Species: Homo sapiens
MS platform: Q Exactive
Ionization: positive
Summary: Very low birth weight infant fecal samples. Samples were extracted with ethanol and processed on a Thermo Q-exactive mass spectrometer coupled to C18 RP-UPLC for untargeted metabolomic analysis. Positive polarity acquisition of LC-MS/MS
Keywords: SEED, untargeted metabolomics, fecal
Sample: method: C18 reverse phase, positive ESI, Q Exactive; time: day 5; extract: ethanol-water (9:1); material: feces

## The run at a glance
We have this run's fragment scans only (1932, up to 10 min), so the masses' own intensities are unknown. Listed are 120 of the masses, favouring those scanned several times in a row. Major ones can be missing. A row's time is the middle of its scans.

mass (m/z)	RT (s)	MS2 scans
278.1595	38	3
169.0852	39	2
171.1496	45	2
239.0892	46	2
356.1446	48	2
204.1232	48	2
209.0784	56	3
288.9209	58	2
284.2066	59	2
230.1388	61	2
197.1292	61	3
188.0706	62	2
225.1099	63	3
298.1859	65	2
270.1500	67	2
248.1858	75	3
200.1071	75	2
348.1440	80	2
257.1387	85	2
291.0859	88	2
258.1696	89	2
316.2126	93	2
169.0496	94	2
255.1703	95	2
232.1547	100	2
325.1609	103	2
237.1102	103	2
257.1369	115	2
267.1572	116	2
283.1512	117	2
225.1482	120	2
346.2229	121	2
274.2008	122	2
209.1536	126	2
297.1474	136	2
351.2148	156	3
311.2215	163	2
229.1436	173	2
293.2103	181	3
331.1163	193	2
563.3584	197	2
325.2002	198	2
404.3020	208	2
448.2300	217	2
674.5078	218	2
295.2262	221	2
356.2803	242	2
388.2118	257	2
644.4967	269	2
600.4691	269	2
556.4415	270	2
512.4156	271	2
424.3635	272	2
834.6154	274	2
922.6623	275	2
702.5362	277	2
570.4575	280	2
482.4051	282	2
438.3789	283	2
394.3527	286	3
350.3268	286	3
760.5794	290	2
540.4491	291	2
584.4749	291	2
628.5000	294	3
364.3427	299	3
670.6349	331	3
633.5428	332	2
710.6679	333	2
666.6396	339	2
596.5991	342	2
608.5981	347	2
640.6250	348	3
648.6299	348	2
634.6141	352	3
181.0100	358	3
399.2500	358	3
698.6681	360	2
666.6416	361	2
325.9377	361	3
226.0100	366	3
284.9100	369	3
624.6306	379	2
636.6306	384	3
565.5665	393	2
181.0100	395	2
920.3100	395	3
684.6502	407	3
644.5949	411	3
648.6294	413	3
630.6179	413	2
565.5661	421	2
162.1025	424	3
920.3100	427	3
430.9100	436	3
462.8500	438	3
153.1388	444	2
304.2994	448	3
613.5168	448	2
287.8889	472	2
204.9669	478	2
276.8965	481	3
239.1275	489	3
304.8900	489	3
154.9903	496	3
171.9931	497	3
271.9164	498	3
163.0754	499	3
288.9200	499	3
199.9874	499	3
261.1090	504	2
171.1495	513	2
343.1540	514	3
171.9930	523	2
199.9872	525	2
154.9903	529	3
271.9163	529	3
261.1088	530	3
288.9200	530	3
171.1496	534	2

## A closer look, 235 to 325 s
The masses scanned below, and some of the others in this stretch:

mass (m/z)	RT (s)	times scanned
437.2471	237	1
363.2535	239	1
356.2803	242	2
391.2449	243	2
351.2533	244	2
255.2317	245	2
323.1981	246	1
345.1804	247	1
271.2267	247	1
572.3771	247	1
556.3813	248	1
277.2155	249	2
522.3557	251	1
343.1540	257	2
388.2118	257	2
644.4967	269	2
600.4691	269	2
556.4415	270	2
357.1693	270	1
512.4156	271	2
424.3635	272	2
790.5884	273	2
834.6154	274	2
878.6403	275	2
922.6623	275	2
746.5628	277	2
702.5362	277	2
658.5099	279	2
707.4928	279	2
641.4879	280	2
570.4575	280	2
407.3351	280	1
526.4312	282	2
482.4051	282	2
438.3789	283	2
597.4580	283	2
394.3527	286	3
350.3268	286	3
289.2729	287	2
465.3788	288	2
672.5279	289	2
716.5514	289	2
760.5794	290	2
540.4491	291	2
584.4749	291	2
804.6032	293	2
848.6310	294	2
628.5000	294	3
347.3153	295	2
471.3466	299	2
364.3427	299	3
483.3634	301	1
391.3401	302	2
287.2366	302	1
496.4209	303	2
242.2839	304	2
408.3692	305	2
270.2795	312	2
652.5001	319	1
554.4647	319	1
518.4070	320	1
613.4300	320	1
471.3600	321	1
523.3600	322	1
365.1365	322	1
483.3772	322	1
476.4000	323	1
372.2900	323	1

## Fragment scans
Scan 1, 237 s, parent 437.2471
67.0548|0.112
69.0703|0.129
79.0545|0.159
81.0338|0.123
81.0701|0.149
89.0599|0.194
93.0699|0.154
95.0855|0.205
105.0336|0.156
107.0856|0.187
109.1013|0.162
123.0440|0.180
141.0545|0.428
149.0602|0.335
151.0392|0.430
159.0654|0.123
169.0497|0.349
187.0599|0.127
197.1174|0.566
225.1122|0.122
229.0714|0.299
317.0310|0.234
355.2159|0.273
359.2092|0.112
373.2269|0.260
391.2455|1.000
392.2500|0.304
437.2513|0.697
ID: Low-mass fragments fit 109.1013 C8H13+, 107.0856 C8H11+, 95.0855 C7H11+, 93.0699 C7H9+, 89.0599 C4H9O2+, 81.0701 C6H9+, 79.0545 C6H7+, 69.0703 C5H9+, 67.0548 C5H7+. Often a marker: 89.0599 (polyethylene glycol unit); isomers are possible. No formula scored well. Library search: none.

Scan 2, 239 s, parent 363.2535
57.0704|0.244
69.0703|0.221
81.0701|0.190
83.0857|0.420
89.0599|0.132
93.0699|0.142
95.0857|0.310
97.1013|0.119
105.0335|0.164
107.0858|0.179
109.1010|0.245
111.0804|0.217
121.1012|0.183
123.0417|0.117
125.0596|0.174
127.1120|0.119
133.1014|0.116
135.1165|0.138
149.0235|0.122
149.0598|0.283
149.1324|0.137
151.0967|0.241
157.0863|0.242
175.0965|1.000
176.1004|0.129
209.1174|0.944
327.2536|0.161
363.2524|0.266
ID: Ion formula C22H35O4+; adduct and structure open.
Fragment ions:
57.0704 = C4H9+
69.0703 = C5H9+
81.0701 = C6H9+
83.0857 = C6H11+
93.0699 = C7H9+
95.0857 = C7H11+
97.1013 = C7H13+
105.0335 = C7H5O+
107.0858 = C8H11+
109.1010 = C8H13+
111.0804 = C7H11O+
121.1012 = C9H13+
125.0596 = C7H9O2+
127.1120 = C8H15O+
133.1014 = C10H13+
135.1165 = C10H15+
149.0235 = C8H5O3+
149.0598 = C9H9O2+
149.1324 = C11H17+
151.0967 = C6H15O4+
157.0863 = C8H13O3+
175.0965 = C8H15O4+
209.1174 = C12H17O3+
363.2524 = precursor

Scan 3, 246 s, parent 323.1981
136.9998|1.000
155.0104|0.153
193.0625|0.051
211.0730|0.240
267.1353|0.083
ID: [M+H]+ of C15H31O5P, probably butyl 3-dibutoxyphosphorylpropanoate, CCCCOC(=O)CCP(=O)(OCCCC)OCCCC. Class: Organic phosphonic acids and derivatives.
Candidates for C15H31O5P [M+H]+, with the chance of each:
butyl 3-dibutoxyphosphorylpropanoate, CCCCOC(=O)CCP(=O)(OCCCC)OCCCC 0.73
none of these 0.27
Fragment ions:
136.9998 = C3H6O4P+
155.0104 = C3H8O5P+
193.0625 = C7H14O4P+
211.0730 = C7H16O5P+
267.1353 = C11H24O5P+ (C4H8 lost)

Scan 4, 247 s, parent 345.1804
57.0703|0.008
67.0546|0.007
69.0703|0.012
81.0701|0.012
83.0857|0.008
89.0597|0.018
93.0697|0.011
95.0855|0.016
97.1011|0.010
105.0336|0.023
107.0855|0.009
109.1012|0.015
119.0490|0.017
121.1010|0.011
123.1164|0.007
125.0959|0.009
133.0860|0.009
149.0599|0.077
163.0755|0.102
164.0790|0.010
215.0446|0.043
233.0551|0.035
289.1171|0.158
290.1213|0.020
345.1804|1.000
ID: Appears at about the same time as scan 3, and together they fit one molecule, C15H31O5P, as [M+H]+ there and [M+Na]+ here. From this scan alone: Neutral losses: C4H8 to 289.1171. Low-mass fragments fit 121.1010 C9H13+, 109.1012 C8H13+, 107.0855 C8H11+, 97.1011 C7H13+, 95.0855 C7H11+, 93.0697 C7H9+, 89.0597 C4H9O2+, 81.0701 C6H9+, 69.0703 C5H9+, 57.0703 C4H9+. Ranked ion formulas (unconfirmed): C19H25N2O4+ 0.48. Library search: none.

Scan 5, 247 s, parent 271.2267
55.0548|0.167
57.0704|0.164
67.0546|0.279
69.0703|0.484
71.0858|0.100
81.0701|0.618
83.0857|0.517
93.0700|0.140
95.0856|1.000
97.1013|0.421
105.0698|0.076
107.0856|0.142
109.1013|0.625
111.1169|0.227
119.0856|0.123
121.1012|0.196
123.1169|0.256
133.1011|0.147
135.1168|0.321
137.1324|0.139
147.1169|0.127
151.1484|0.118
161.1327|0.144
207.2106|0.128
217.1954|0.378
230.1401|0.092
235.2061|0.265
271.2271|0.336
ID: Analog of 8-hydroxy-8-(3-octyloxiran-2-yl)octanoic acid (CCCCCCCCC1OC1C(O)CCCCCCC(=O)O); mass difference -44.0262, -C2H4O. So [M+H]+ of C16H30O3. Treat the relationship as a lead only.
Fragment ions:
55.0548 = C4H7+
57.0704 = C4H9+
67.0546 = C5H7+
69.0703 = C5H9+
71.0858 = C5H11+
81.0701 = C6H9+
83.0857 = C6H11+
93.0700 = C7H9+
95.0856 = C7H11+
97.1013 = C7H13+
105.0698 = C8H9+
107.0856 = C8H11+
109.1013 = C8H13+
111.1169 = C8H15+
121.1012 = C9H13+
123.1169 = C9H15+
133.1011 = C10H13+
135.1168 = C10H15+
137.1324 = C10H17+
217.1954 = C16H25+ (3 H2O lost)
235.2061 = C16H27O+ (2 H2O lost)
271.2271 = precursor

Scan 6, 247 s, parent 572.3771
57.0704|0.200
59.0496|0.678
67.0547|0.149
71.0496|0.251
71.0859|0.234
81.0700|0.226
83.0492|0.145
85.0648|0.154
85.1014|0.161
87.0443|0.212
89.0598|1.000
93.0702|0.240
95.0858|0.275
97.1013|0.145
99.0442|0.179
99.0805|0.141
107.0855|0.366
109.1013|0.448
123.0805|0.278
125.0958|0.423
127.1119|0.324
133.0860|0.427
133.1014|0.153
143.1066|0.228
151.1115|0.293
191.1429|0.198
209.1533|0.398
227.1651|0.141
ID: Low-mass fragments fit 133.1014 C10H13+, 109.1013 C8H13+, 107.0855 C8H11+, 97.1013 C7H13+, 95.0858 C7H11+, 93.0702 C7H9+, 89.0598 C4H9O2+, 87.0443 C4H7O2+, 85.1014 C6H13+, 81.0700 C6H9+, 71.0859 C5H11+, 67.0547 C5H7+, 59.0496 C3H7O+, 57.0704 C4H9+. Often a marker: 89.0598 (polyethylene glycol unit); isomers are possible. Ranked ion formulas (unconfirmed): C30H54NO9+ 0.25. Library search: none.

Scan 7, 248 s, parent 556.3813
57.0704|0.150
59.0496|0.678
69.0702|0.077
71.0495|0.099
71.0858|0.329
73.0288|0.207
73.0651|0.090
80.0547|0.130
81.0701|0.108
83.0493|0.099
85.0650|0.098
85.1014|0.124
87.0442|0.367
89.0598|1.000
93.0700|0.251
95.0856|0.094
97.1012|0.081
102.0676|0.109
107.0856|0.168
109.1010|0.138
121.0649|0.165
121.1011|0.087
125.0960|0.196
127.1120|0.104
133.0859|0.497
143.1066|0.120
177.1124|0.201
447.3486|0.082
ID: Tentative composition C30H54NO8+. This ion alone may not settle the call.
Fragment ions:
57.0704 = C4H9+
59.0496 = C3H7O+
69.0702 = C5H9+
71.0495 = C4H7O+
71.0858 = C5H11+
73.0288 = C3H5O2+
73.0651 = C4H9O+
81.0701 = C6H9+
83.0493 = C5H7O+
85.0650 = C5H9O+
85.1014 = C6H13+
87.0442 = C4H7O2+
93.0700 = C7H9+
95.0856 = C7H11+
97.1012 = C7H13+
107.0856 = C8H11+
109.1010 = C8H13+
121.0649 = C8H9O+
121.1011 = C9H13+
125.0960 = C8H13O+
127.1120 = C8H15O+
143.1066 = C8H15O2+
447.3486 = C28H47O4+

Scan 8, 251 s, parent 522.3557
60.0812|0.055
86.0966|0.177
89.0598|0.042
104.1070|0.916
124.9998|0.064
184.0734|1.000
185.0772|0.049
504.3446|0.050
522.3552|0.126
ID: Level 3: LPC 18:1 | C26H52NO7P | [M+H]+.
Fragment ions:
60.0812 = C3H10N+
86.0966 = C5H12N+
104.1070 = C5H14NO+
124.9998 = C2H6O4P+
184.0734 = C5H15NO4P+
504.3446 = C26H51NO6P+ (H2O lost)
522.3552 = precursor

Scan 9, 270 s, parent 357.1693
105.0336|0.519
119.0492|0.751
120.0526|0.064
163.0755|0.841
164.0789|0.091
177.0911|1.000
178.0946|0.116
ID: Ion C21H25O5+, likely [M+H]+ of C21H24O5; structure open. Class: Benzene and substituted derivatives.
Fragment ions:
105.0336 = C7H5O+
119.0492 = C8H7O+
163.0755 = C10H11O2+
177.0911 = C11H13O2+

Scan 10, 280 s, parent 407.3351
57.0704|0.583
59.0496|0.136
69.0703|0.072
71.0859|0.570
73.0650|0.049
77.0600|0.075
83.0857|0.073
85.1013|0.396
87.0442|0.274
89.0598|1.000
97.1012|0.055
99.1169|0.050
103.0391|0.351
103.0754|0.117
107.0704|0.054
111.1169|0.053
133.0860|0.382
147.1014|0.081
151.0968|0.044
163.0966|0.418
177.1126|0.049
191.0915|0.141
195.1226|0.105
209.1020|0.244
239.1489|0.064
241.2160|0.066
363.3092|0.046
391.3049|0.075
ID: C22H46O6, [M+H]+: Laureth-5 or an isomer (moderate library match). CCCCCCCCCCCCOCCOCCOCCOCCOCCO Chain, branch and double-bond positions are not determined. Belongs to Organic oxygen compounds > Organooxygen compounds.
Fragment ions:
57.0704 = C4H9+
69.0703 = C5H9+
71.0859 = C5H11+
73.0650 = C4H9O+
83.0857 = C6H11+
85.1013 = C6H13+
87.0442 = C4H7O2+
97.1012 = C7H13+
99.1169 = C7H15+
111.1169 = C8H15+
151.0968 = C6H15O4+
195.1226 = C8H19O5+
239.1489 = C10H23O6+

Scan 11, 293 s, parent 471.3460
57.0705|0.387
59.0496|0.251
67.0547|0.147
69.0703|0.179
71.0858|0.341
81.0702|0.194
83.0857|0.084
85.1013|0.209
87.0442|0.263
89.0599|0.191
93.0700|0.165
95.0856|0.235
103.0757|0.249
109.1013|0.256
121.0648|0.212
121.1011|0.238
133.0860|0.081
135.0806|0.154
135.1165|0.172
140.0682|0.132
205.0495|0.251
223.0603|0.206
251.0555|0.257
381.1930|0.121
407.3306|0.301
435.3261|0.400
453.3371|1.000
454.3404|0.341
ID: Ion C30H47O4+, likely [M+H]+ of C30H46O4; structure open.
Candidates for C30H46O4 [M+H]+, with the chance of each:
7-Oxo-ganoderic acid Z, CC(=CCCC(C)C1CCC2(C)C3=C(CCC12C)C1(C)CCC(O)C(C)(C)C1CC3=O)C(=O)O 0.13
none of these 0.87
Fragment ions:
57.0705 = C4H9+
59.0496 = C3H7O+
67.0547 = C5H7+
69.0703 = C5H9+
71.0858 = C5H11+
81.0702 = C6H9+
83.0857 = C6H11+
85.1013 = C6H13+
87.0442 = C4H7O2+
93.0700 = C7H9+
95.0856 = C7H11+
103.0757 = C5H11O2+
109.1013 = C8H13+
121.0648 = C8H9O+
121.1011 = C9H13+
135.0806 = C9H11O+
135.1165 = C10H15+
205.0495 = C11H9O4+
407.3306 = C29H43O+ (CH2O2 + H2O lost)
435.3261 = C30H43O2+ (2 H2O lost)
453.3371 = C30H45O3+ (H2O lost)

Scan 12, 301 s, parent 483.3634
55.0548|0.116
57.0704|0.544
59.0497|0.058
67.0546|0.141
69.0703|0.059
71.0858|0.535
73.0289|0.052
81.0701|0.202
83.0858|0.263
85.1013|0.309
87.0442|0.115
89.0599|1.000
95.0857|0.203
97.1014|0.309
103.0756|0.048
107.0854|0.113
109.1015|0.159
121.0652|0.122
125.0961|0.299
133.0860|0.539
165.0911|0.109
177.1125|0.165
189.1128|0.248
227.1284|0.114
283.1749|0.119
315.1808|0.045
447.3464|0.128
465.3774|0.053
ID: Low-mass fragments fit 109.1015 C8H13+, 107.0854 C8H11+, 97.1014 C7H13+, 95.0857 C7H11+, 89.0599 C4H9O2+, 87.0442 C4H7O2+, 85.1013 C6H13+, 83.0858 C6H11+, 81.0701 C6H9+, 73.0289 C3H5O2+, 71.0858 C5H11+, 69.0703 C5H9+, 67.0546 C5H7+, 59.0497 C3H7O+, 57.0704 C4H9+, 55.0548 C4H7+. Often a marker: 89.0599 (polyethylene glycol unit); isomers are possible. No formula scored well. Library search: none.

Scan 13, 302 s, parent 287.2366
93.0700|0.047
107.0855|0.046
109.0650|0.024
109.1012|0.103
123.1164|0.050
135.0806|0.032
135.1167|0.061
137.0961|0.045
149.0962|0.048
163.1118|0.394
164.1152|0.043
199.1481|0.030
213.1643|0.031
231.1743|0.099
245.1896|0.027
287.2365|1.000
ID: Ion C20H31O+, likely [M+H]+ of C20H30O; structure open. Class: Prenol lipids.
Fragment ions:
93.0700 = C7H9+
107.0855 = C8H11+
109.0650 = C7H9O+
109.1012 = C8H13+
123.1164 = C9H15+
135.0806 = C9H11O+
135.1167 = C10H15+
137.0961 = C9H13O+
149.0962 = C10H13O+
163.1118 = C11H15O+
199.1481 = C15H19+ (C5H12O lost)
213.1643 = C16H21+ (C4H10O lost)
231.1743 = C16H23O+ (C4H8 lost)
245.1896 = C17H25O+ (C3H6 lost)
287.2365 = precursor

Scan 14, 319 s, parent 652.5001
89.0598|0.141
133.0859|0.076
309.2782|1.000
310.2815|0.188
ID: [M+NH4]+ of C34H66O10; a weak lead is CCCCCCCCC=CCCCCCCCC(=O)OCCOCCOCCOCCOCCOCCOCCOCCO or something close to it.
Fragment ions:
309.2782 = C20H37O2+

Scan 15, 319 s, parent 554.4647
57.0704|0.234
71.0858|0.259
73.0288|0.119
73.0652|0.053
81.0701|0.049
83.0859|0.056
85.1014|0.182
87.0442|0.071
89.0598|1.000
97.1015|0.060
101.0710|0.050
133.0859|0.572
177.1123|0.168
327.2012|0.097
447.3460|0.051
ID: [M+NH4]+ of C29H60O8; a weak lead is CCCCCCCCCCCCCCCOCCOCCOCCOCCOCCOCCOCCO or something close to it. Class: Organooxygen compounds.
Fragment ions:
57.0704 = C4H9+
71.0858 = C5H11+
73.0288 = C3H5O2+
73.0652 = C4H9O+
81.0701 = C6H9+
83.0859 = C6H11+
85.1014 = C6H13+
87.0442 = C4H7O2+
97.1015 = C7H13+
327.2012 = C14H31O8+

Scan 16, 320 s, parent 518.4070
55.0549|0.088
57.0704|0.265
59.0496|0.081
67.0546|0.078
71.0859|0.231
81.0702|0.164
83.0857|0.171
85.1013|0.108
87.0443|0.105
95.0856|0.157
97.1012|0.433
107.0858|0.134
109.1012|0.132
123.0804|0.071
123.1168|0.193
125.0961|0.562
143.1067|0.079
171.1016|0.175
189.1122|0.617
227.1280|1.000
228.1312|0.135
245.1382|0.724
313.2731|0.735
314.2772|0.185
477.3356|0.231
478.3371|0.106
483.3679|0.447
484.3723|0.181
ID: Tentative composition C28H56NO7+.
Fragment ions:
55.0549 = C4H7+
57.0704 = C4H9+
59.0496 = C3H7O+
67.0546 = C5H7+
71.0859 = C5H11+
81.0702 = C6H9+
83.0857 = C6H11+
85.1013 = C6H13+
87.0443 = C4H7O2+
95.0856 = C7H11+
97.1012 = C7H13+
107.0858 = C8H11+
109.1012 = C8H13+
123.0804 = C8H11O+
123.1168 = C9H15+
125.0961 = C8H13O+
143.1067 = C8H15O2+
171.1016 = C9H15O3+
189.1122 = C9H17O4+
227.1280 = C12H19O4+
245.1382 = C12H21O5+
313.2731 = C19H37O3+
483.3679 = C28H51O6+ (H2O + NH3 lost)

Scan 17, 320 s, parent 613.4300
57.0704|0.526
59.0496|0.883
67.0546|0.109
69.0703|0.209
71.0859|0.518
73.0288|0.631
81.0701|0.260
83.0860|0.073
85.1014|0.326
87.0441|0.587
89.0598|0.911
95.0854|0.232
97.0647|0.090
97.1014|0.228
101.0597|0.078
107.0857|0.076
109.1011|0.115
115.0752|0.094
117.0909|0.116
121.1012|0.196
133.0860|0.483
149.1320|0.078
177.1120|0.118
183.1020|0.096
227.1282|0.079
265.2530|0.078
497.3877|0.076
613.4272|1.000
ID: Ion C32H62NaO9+, likely [M+Na]+ of C32H62O9; structure open. Class: Fatty Acyls. This ion alone may not settle the call.
Fragment ions:
57.0704 = C4H9+
59.0496 = C3H7O+
67.0546 = C5H7+
69.0703 = C5H9+
71.0859 = C5H11+
73.0288 = C3H5O2+
81.0701 = C6H9+
83.0860 = C6H11+
85.1014 = C6H13+
87.0441 = C4H7O2+
95.0854 = C7H11+
97.0647 = C6H9O+
97.1014 = C7H13+
101.0597 = C5H9O2+
107.0857 = C8H11+
109.1011 = C8H13+
115.0752 = C6H11O2+
117.0909 = C6H13O2+
121.1012 = C9H13+
149.1320 = C11H17+
183.1020 = C10H15O3+
227.1282 = C12H19O4+
265.2530 = C18H33O+
497.3877 = C29H53O6+
613.4272 = precursor

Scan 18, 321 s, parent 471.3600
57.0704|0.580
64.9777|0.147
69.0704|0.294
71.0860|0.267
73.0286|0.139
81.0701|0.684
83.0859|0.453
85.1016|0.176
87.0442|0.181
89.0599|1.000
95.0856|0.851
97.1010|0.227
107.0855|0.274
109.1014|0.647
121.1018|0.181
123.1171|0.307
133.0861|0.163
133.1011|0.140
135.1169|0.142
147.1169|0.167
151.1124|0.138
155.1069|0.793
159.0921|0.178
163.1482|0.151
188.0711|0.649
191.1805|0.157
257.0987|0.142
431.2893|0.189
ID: Low-mass fragments fit 163.1482 C12H19+, 151.1124 C10H15O+, 147.1169 C11H15+, 135.1169 C10H15+, 133.1011 C10H13+, 123.1171 C9H15+, 121.1018 C9H13+, 109.1014 C8H13+, 107.0855 C8H11+, 97.1010 C7H13+, 95.0856 C7H11+, 89.0599 C4H9O2+, 87.0442 C4H7O2+, 85.1016 C6H13+, 83.0859 C6H11+, 81.0701 C6H9+, 73.0286 C3H5O2+, 71.0860 C5H11+, 69.0704 C5H9+, 57.0704 C4H9+. Often a marker: 89.0599 (polyethylene glycol unit); isomers are possible. No formula scored well. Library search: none.

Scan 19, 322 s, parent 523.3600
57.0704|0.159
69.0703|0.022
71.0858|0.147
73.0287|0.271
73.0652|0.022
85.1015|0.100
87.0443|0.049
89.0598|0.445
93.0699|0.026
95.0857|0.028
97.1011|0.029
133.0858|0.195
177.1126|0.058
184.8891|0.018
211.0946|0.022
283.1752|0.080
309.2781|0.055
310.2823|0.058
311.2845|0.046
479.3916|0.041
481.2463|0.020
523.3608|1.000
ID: Tentative composition C28H52NaO7+.
Fragment ions:
57.0704 = C4H9+
69.0703 = C5H9+
71.0858 = C5H11+
73.0287 = C3H5O2+
73.0652 = C4H9O+
85.1015 = C6H13+
87.0443 = C4H7O2+
93.0699 = C7H9+
95.0857 = C7H11+
97.1011 = C7H13+
211.0946 = C9H16NaO4+
283.1752 = C12H27O7+
523.3608 = precursor

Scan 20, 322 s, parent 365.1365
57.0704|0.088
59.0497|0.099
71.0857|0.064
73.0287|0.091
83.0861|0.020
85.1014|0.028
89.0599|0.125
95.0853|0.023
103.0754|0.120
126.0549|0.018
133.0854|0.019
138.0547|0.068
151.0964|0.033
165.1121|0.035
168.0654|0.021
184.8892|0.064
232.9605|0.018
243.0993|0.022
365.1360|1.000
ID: Low-mass fragments fit 95.0853 C7H11+, 89.0599 C4H9O2+, 85.1014 C6H13+, 83.0861 C6H11+, 73.0287 C3H5O2+, 71.0857 C5H11+, 59.0497 C3H7O+, 57.0704 C4H9+. Often a marker: 89.0599 (polyethylene glycol unit); isomers are possible. Ranked ion formulas (unconfirmed): C17H21N2O7+ 0.10. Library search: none.

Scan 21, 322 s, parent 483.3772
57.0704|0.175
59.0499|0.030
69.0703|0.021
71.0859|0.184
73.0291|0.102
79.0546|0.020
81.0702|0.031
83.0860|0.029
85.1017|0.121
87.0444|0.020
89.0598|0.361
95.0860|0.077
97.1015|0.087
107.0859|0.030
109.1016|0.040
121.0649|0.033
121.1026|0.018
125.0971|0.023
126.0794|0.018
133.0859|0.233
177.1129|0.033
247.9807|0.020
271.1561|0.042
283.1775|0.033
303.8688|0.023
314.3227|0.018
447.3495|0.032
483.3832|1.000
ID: Ion C30H52NaO3+, likely [M+Na]+ of C30H52O3; structure open. A better scan would help confirm this.
Fragment ions:
57.0704 = C4H9+
59.0499 = C3H7O+
69.0703 = C5H9+
71.0859 = C5H11+
73.0291 = C3H5O2+
79.0546 = C6H7+
81.0702 = C6H9+
83.0860 = C6H11+
85.1017 = C6H13+
87.0444 = C4H7O2+
95.0860 = C7H11+
97.1015 = C7H13+
107.0859 = C8H11+
109.1016 = C8H13+
121.0649 = C8H9O+
125.0971 = C8H13O+
483.3832 = precursor

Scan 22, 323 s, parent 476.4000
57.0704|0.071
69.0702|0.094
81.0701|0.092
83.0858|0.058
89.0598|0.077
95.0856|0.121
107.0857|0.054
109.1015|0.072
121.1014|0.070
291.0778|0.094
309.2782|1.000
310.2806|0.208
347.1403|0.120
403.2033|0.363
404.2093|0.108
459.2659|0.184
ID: Low-mass fragments fit 121.1014 C9H13+, 109.1015 C8H13+, 107.0857 C8H11+, 95.0856 C7H11+, 89.0598 C4H9O2+, 83.0858 C6H11+, 81.0701 C6H9+, 69.0702 C5H9+, 57.0704 C4H9+. No formula scored well. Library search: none.

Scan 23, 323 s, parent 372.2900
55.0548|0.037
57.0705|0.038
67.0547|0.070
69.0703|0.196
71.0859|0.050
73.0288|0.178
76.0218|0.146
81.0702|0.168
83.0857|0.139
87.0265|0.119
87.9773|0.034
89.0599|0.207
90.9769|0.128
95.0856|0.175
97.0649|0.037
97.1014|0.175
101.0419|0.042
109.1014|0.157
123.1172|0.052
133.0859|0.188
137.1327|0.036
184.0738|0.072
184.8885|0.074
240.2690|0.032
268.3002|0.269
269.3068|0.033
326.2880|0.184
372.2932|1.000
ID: Tentative composition C21H42NO2S+. A better scan would help confirm this.
Candidates for C21H41NO2S [M+H]+, with the chance of each:
CCCCCCCCCCCCCCCCCC1NC(C(=O)O)CS1 (in silico) 0.13
none of these 0.87
Fragment ions:
55.0548 = C4H7+
57.0705 = C4H9+
67.0547 = C5H7+
69.0703 = C5H9+
71.0859 = C5H11+
73.0288 = C3H5O2+
76.0218 = C2H6NS+
81.0702 = C6H9+
83.0857 = C6H11+
87.0265 = C4H7S+
95.0856 = C7H11+
97.0649 = C6H9O+
97.1014 = C7H13+
101.0419 = C5H9S+
109.1014 = C8H13+
123.1172 = C9H15+
137.1327 = C10H17+
240.2690 = C16H34N+
268.3002 = C18H38N+
326.2880 = C20H40NS+ (CH2O2 lost)
372.2932 = precursor

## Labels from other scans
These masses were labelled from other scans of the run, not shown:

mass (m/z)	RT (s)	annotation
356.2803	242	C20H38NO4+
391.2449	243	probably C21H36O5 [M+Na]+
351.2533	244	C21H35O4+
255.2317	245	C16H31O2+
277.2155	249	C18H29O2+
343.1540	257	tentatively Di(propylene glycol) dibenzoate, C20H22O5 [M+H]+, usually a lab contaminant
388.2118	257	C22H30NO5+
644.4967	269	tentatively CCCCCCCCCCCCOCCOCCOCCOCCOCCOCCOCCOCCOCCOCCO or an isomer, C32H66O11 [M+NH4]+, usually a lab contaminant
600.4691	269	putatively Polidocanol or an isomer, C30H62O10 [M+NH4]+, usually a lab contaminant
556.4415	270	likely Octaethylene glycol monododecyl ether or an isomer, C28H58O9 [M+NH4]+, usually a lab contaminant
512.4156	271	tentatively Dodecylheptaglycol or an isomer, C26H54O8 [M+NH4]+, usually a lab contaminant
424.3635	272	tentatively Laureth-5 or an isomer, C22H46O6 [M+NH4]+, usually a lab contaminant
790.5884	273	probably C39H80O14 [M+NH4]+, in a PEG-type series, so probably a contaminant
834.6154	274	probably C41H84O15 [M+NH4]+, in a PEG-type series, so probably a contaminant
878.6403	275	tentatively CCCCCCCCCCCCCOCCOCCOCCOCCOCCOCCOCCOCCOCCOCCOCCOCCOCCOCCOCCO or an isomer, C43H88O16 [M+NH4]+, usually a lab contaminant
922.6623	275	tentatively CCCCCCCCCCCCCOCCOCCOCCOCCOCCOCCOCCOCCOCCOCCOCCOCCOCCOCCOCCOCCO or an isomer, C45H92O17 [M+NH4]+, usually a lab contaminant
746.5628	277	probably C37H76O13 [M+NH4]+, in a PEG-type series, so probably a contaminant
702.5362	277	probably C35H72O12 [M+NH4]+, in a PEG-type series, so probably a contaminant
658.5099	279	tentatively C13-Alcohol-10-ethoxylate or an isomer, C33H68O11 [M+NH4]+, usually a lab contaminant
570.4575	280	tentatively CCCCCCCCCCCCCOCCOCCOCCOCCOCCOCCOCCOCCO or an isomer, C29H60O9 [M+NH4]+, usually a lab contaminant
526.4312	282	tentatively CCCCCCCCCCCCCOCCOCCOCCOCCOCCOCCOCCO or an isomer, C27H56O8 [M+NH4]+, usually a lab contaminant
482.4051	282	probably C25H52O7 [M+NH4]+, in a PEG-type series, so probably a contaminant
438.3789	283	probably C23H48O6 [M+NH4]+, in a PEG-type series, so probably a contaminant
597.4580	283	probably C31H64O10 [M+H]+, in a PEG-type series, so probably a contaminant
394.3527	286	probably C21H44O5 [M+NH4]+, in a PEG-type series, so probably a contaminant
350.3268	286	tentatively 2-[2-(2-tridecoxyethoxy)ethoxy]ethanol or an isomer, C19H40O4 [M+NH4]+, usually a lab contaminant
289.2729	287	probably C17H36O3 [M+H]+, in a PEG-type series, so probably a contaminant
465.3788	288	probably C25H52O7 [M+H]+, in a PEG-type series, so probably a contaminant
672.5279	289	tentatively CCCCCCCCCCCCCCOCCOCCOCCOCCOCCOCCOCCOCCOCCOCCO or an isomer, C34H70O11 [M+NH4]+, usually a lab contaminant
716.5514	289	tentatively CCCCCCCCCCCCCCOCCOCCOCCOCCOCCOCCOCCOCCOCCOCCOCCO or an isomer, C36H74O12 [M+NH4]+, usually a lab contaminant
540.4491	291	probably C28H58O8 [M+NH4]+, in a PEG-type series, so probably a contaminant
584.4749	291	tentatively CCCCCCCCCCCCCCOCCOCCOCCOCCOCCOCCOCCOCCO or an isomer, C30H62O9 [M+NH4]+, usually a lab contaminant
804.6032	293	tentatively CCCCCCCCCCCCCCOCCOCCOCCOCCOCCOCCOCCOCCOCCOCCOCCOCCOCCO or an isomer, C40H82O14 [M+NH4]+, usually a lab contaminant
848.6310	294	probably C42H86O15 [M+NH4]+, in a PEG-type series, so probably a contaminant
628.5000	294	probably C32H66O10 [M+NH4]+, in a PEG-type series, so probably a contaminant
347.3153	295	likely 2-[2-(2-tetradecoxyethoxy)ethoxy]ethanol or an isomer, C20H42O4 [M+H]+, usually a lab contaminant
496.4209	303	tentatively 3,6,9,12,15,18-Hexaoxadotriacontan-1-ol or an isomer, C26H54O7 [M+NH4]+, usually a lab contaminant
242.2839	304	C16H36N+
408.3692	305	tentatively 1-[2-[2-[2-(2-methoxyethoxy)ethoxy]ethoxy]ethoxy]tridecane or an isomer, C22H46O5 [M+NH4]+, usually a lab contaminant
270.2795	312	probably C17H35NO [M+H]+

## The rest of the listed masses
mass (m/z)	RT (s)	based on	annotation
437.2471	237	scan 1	unassigned
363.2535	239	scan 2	C22H35O4+
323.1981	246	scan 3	likely butyl 3-dibutoxyphosphorylpropanoate, C15H31O5P [M+H]+, usually a lab contaminant
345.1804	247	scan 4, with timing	probably [M+Na]+ of the molecule that gives 323.1981 (likely butyl 3-dibutoxyphosphorylpropanoate), usually a lab contaminant
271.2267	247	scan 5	probably C16H30O3 [M+H]+
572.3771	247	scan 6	unassigned
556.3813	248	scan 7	tentatively C30H54NO8+
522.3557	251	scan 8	LPC 18:1, C26H52NO7P [M+H]+
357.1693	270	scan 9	probably C21H24O5 [M+H]+
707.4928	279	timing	probably [M+Na]+ of the molecule that gives 702.5362 (C35H72O12), in a PEG-type series, so probably a contaminant
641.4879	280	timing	probably [M+H]+ of the molecule that gives 658.5099 (tentatively C13-Alcohol-10-ethoxylate or an isomer), usually a lab contaminant
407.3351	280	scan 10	tentatively Laureth-5 or an isomer, C22H46O6 [M+H]+, usually a lab contaminant
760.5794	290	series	likely a PEG-type polymer or detergent, one of a series 44.026 Da apart in neutral mass
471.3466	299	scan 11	probably C30H46O4 [M+H]+
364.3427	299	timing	probably [M+NH4]+ of the molecule that gives 347.3153 (likely 2-[2-(2-tetradecoxyethoxy)ethoxy]ethanol or an isomer), usually a lab contaminant
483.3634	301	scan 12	unassigned
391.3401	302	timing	probably [M+H]+ of the molecule that gives 408.3692 (C22H46O5), usually a lab contaminant
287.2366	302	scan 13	probably C20H30O [M+H]+
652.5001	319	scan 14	tentatively CCCCCCCCC=CCCCCCCCC(=O)OCCOCCOCCOCCOCCOCCOCCOCCO or an isomer, C34H66O10 [M+NH4]+, usually a lab contaminant
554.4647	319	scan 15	tentatively CCCCCCCCCCCCCCCOCCOCCOCCOCCOCCOCCOCCO or an isomer, C29H60O8 [M+NH4]+, usually a lab contaminant
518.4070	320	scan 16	tentatively C28H56NO7+
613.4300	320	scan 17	probably C32H62O9 [M+Na]+
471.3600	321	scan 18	unassigned
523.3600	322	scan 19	tentatively C28H52NaO7+
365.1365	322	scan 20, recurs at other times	unassigned (perhaps background, or a peak's tail)
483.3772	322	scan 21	probably C30H52O3 [M+Na]+
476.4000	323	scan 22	unassigned
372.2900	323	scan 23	tentatively C21H42NO2S+

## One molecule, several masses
- At 246 s, 2 masses probably come from one molecule, likely butyl 3-dibutoxyphosphorylpropanoate (C15H31O5P), usually a lab contaminant: 323.1981 [M+H]+ and 345.1804 [M+Na]+.
- At 277 s, 2 masses probably come from one molecule, C35H72O12, in a PEG-type series, so probably a contaminant: 702.5362 [M+NH4]+ and 707.4928 [M+Na]+.
- At 279 s, 2 masses probably come from one molecule, tentatively C13-Alcohol-10-ethoxylate or an isomer (C33H68O11), usually a lab contaminant: 658.5099 [M+NH4]+ and 641.4879 [M+H]+.
- At 295 s, 2 masses probably come from one molecule, likely 2-[2-(2-tetradecoxyethoxy)ethoxy]ethanol or an isomer (C20H42O4), usually a lab contaminant: 347.3153 [M+H]+ and 364.3427 [M+NH4]+.
- At 305 s, 2 masses probably come from one molecule, tentatively 1-[2-[2-[2-(2-methoxyethoxy)ethoxy]ethoxy]ethoxy]tridecane or an isomer (C22H46O5), usually a lab contaminant: 408.3692 [M+NH4]+ and 391.3401 [M+H]+.